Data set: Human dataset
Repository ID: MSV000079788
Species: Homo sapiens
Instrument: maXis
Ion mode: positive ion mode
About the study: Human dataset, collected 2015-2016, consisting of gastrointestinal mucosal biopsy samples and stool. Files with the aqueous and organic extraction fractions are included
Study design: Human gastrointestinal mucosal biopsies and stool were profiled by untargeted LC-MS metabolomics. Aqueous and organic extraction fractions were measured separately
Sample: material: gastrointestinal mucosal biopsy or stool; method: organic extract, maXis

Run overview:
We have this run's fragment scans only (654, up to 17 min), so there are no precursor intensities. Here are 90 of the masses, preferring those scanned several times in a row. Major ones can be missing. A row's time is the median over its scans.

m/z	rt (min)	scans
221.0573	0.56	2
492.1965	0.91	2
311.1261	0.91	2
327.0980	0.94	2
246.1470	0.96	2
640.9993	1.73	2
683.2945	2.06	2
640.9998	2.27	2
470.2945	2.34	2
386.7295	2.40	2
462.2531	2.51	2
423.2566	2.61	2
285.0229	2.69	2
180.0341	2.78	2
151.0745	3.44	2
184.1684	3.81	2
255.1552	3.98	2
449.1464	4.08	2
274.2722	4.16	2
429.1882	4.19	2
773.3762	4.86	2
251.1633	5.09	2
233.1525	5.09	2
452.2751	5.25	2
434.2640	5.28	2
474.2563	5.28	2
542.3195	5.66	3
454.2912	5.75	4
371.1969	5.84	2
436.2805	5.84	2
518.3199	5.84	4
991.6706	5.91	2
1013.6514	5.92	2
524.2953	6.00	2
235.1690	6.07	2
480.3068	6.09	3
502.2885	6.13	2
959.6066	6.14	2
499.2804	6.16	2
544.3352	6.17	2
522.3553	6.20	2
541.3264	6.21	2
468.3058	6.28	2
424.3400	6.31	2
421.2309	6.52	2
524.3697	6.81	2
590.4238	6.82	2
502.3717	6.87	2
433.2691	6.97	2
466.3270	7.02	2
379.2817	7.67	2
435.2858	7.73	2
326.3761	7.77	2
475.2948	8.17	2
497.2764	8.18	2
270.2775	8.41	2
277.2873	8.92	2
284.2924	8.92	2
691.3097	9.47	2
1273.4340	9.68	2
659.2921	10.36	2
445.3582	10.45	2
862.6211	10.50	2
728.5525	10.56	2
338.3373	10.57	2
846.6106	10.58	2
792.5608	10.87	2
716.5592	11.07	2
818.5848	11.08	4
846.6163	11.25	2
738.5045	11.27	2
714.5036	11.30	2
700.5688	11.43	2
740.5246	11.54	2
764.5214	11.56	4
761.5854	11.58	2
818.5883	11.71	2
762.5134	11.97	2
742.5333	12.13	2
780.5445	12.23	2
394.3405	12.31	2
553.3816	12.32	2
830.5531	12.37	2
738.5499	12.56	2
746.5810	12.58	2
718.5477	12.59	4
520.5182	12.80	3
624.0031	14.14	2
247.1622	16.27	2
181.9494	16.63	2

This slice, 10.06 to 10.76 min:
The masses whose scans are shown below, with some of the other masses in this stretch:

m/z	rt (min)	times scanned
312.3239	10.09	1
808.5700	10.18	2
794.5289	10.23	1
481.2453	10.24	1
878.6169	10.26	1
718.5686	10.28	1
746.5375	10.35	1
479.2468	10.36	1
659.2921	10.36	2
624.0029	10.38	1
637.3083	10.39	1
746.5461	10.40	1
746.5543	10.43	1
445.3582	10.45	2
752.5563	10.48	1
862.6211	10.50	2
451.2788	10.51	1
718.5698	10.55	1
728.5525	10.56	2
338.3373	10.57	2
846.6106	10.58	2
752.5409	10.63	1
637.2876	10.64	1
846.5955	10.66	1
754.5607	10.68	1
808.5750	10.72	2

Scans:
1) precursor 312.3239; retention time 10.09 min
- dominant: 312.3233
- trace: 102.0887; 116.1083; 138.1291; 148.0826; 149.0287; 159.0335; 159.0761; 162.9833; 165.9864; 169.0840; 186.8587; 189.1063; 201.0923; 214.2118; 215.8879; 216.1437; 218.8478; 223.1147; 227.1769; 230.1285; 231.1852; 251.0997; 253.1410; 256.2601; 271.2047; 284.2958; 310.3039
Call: Best ion formula, uncertain: C20H42NO+. A better scan would help confirm this.

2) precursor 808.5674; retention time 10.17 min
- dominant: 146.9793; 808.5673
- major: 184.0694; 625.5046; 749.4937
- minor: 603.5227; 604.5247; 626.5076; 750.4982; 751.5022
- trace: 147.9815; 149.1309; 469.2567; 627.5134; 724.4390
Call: Best ion formula, uncertain: C42H83NO11P+. A better scan would help confirm this.
Peak assignments: 808.5673 = C42H83NO11P+ precursor; 749.4937 = C39H74O11P+ (C3H9N lost); 604.5247 = C38H70NO4+; 469.2567 = C21H42O9P+; 149.1309 = C11H17+; 146.9793 = C3HNO6+•
Structure candidates for C42H82NO11P [M+H]+, most likely first: CCCCCCCCCCCCCCCC(=O)OCC(COP(=O)([O-])OCC[N+](C)(C)C)OC(=O)CCCCCCCC1OOC(CCCCCCCC)O1: 28%; other: 72%

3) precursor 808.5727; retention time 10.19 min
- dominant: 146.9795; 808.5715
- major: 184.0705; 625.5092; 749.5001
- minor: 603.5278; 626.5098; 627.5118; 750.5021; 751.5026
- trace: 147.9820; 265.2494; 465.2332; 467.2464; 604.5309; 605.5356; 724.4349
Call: Best ion formula, uncertain: C42H83NO11P+. A better scan would help confirm this.
Peak assignments: 808.5715 = C42H83NO11P+ precursor; 603.5278 = C39H71O4+; 265.2494 = C18H33O+; 146.9795 = C3HNO6+•
Structure candidates for C42H82NO11P [M+H]+, most likely first: CCCCCCCCCCCCCCCC(=O)OCC(COP(=O)([O-])OCC[N+](C)(C)C)OC(=O)CCCCCCCC1OOC(CCCCCCCC)O1: 28%; other: 72%

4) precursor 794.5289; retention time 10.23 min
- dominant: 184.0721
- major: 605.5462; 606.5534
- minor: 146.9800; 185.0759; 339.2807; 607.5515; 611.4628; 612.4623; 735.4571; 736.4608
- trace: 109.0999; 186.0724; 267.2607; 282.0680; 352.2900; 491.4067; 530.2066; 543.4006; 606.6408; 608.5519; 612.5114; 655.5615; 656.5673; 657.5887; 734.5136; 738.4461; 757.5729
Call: Likely formula C44H76NO9P ([M+H]+, ion C44H77NO9P+).
Peak assignments: 736.4608 = C41H69O9P+•; 735.4571 = C41H68O9P+ (C3H9N lost); 655.5615 = C43H75O4+; 605.5462 = C39H73O4+; 491.4067 = C31H55O4+; 184.0721 = C5H15NO4P+; 146.9800 = C3HNO6+•; 109.0999 = C8H13+

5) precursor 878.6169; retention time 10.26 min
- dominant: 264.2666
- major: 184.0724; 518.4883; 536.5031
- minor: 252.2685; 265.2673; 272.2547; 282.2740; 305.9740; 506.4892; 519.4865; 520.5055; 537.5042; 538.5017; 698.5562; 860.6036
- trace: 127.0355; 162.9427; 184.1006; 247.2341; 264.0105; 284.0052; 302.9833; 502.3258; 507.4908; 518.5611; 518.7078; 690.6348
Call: Losses from the precursor: H2O to 860.6036, C6H12O6 to 698.5562.

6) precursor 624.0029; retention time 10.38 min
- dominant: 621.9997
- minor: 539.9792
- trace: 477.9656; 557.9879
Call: Reads as inorganic or metal-containing ion.

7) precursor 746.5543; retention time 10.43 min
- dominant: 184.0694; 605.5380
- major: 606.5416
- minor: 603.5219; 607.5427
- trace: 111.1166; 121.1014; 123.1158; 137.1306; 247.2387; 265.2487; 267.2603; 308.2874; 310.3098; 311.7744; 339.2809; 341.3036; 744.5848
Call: Losses from the precursor: C2H8NO4P to 605.5380. Low-mass fragments fit 123.1158 C9H15+, 121.1014 C9H13+, 111.1166 C8H15+.

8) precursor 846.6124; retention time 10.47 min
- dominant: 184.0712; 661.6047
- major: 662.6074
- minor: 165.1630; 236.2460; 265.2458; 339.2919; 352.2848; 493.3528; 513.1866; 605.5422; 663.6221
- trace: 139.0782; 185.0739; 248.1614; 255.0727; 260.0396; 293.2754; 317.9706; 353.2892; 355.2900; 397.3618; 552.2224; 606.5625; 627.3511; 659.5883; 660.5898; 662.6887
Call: Probably PS 40:1, C46H88NO10P, as [M+H]+. A better scan would help confirm this.
Peak assignments: 663.6221 = C43H83O4+; 662.6074 = C42H80NO4+; 660.5898 = C42H78NO4+; 493.3528 = C29H49O6+; 352.2848 = C21H38NO3+; 339.2919 = C24H37N+•; 248.1614 = C15H22NO2+; 184.0712 = C5H15NO4P+; 165.1630 = C12H21+

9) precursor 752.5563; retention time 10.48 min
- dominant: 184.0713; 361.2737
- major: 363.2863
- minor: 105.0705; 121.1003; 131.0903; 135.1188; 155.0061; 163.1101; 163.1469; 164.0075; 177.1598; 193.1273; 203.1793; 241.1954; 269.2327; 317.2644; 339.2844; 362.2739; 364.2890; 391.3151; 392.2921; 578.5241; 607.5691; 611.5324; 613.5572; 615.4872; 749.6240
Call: Best ion formula, uncertain: C43H79NO7P+.
Peak assignments: 615.4872 = C39H68O3P+; 611.5324 = C41H71O3+; 607.5691 = C42H73NO+•; 363.2863 = C23H39O3+; 361.2737 = C23H37O3+; 317.2644 = C18H37O4+; 241.1954 = C18H25+; 203.1793 = C15H23+; 184.0713 = C5H15NO4P+; 163.1469 = C12H19+; 163.1101 = C11H15O+; 121.1003 = C9H13+; 105.0705 = C8H9+

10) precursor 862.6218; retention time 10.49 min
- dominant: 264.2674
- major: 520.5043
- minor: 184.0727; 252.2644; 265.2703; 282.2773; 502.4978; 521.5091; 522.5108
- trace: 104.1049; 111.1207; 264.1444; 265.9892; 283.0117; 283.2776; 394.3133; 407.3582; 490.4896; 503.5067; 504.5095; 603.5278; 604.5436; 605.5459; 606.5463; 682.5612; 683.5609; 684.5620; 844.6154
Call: Likely formula C46H87NO13 ([M+H]+, ion C46H88NO13+). Class: Sphingolipids.
Peak assignments: 844.6154 = C46H86NO12+ (H2O lost); 683.5609 = C44H75O5+; 682.5612 = C40H76NO7+; 606.5463 = C38H72NO4+; 605.5459 = C39H73O4+; 604.5436 = C35H74NO6+; 603.5278 = C39H71O4+; 520.5043 = C34H66NO2+; 504.5095 = C34H66NO+; 502.4978 = C34H64NO+; 394.3133 = C20H44NO6+; 282.2773 = C18H36NO+; 264.2674 = C18H34N+; 264.1444 = C11H22NO6+

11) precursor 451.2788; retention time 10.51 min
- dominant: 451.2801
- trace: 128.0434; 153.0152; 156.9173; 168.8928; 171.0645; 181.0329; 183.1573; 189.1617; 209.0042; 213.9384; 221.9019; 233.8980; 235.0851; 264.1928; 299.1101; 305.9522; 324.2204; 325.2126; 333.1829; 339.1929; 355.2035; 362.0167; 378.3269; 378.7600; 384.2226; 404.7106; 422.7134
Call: Best ion formula, uncertain: C22H44O7P+. A better scan would help confirm this.

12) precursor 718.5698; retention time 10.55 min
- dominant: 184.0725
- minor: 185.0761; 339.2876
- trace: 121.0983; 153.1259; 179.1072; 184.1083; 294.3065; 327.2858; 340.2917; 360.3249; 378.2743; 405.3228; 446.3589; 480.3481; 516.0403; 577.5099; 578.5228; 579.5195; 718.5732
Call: Level 3: PC O-32:1 | C40H80NO7P | [M+H]+.
Peak assignments: 718.5732 = C40H81NO7P+ precursor; 578.5228 = C33H73NO4P+; 360.3249 = C24H42NO+; 339.2876 = C21H39O3+; 327.2858 = C20H39O3+; 184.1083 = C6H19NO3P+; 184.0725 = C5H15NO4P+; 153.1259 = C10H17O+

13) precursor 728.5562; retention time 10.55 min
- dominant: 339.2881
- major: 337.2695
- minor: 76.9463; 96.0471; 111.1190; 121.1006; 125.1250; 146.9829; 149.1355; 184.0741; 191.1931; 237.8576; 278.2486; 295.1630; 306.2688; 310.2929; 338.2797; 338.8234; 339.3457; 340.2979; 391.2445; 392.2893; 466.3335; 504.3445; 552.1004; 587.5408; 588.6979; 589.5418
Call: Best ion formula, uncertain: C41H79NO7P+.
Peak assignments: 587.5408 = C39H71O3+; 504.3445 = C26H51NO6P+; 392.2893 = C20H43NO4P+; 340.2979 = C24H38N+; 339.2881 = C21H39O3+; 337.2695 = C21H37O3+; 295.1630 = C13H28O5P+; 146.9829 = C4H4O4P+; 121.1006 = C9H13+

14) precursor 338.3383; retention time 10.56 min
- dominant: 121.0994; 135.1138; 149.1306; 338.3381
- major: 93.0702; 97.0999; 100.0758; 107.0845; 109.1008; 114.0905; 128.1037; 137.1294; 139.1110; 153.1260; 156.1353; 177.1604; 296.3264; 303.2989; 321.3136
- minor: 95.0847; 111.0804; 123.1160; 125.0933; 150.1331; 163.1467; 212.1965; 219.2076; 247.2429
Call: Composition C22H44NO+; not identified further.

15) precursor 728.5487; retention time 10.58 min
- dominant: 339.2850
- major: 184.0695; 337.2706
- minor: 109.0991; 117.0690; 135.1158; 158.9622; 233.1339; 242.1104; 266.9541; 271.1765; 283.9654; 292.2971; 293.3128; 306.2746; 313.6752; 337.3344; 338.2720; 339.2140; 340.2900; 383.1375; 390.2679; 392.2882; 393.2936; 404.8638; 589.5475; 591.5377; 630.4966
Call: Low-mass fragments fit 135.1158 C10H15+, 117.0690 C9H9+.

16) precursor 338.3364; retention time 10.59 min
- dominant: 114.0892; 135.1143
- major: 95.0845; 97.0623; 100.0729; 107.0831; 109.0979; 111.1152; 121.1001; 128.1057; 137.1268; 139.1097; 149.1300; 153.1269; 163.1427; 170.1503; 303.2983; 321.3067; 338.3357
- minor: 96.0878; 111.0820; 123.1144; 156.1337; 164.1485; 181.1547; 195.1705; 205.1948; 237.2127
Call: Losses from the precursor: H2O + NH3 to 303.2983. Low-mass fragments fit 121.1001 C9H13+, 111.1152 C8H15+, 95.0845 C7H11+.

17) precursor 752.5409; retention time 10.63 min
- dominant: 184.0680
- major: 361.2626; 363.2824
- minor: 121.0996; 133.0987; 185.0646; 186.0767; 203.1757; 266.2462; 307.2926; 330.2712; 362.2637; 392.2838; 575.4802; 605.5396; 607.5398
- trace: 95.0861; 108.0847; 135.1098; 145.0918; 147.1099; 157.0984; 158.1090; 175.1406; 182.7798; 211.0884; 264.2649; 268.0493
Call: Low-mass fragments fit 95.0861 C7H11+.

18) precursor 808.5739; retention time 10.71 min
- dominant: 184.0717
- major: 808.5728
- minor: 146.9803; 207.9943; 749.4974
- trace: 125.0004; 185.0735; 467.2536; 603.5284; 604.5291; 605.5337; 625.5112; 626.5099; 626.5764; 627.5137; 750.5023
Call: Best ion formula, uncertain: C44H84NNaO8P+. This ion alone may not settle the call.
Peak assignments: 808.5728 = C44H84NNaO8P+ precursor; 750.5023 = C40H74NNaO8P+ (C4H10 lost); 604.5291 = C38H70NO4+; 467.2536 = C23H41NaO6P+; 146.9803 = C2H5NaO4P+

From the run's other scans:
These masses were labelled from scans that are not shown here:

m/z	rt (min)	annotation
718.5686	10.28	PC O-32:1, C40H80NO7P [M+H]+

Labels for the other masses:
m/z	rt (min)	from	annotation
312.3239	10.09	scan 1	tentatively C20H42NO+
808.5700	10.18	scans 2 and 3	tentatively C42H83NO11P+
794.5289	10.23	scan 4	probably C44H76NO9P [M+H]+
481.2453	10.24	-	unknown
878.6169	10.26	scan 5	unknown
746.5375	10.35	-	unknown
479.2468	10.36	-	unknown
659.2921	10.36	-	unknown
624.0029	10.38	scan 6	probably an inorganic or metal-containing ion
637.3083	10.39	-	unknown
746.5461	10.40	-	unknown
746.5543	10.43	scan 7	unknown
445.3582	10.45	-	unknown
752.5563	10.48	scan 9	tentatively C43H79NO7P+
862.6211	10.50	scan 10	probably C46H87NO13 [M+H]+
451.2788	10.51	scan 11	tentatively C22H44O7P+
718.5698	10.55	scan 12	PC O-32:1, C40H80NO7P [M+H]+
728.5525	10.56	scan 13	tentatively C41H79NO7P+
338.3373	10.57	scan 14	probably C22H44NO+
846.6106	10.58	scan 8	likely PS 40:1, C46H88NO10P [M+H]+
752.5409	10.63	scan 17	unknown
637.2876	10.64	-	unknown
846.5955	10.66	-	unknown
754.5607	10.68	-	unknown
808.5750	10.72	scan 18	tentatively C44H84NNaO8P+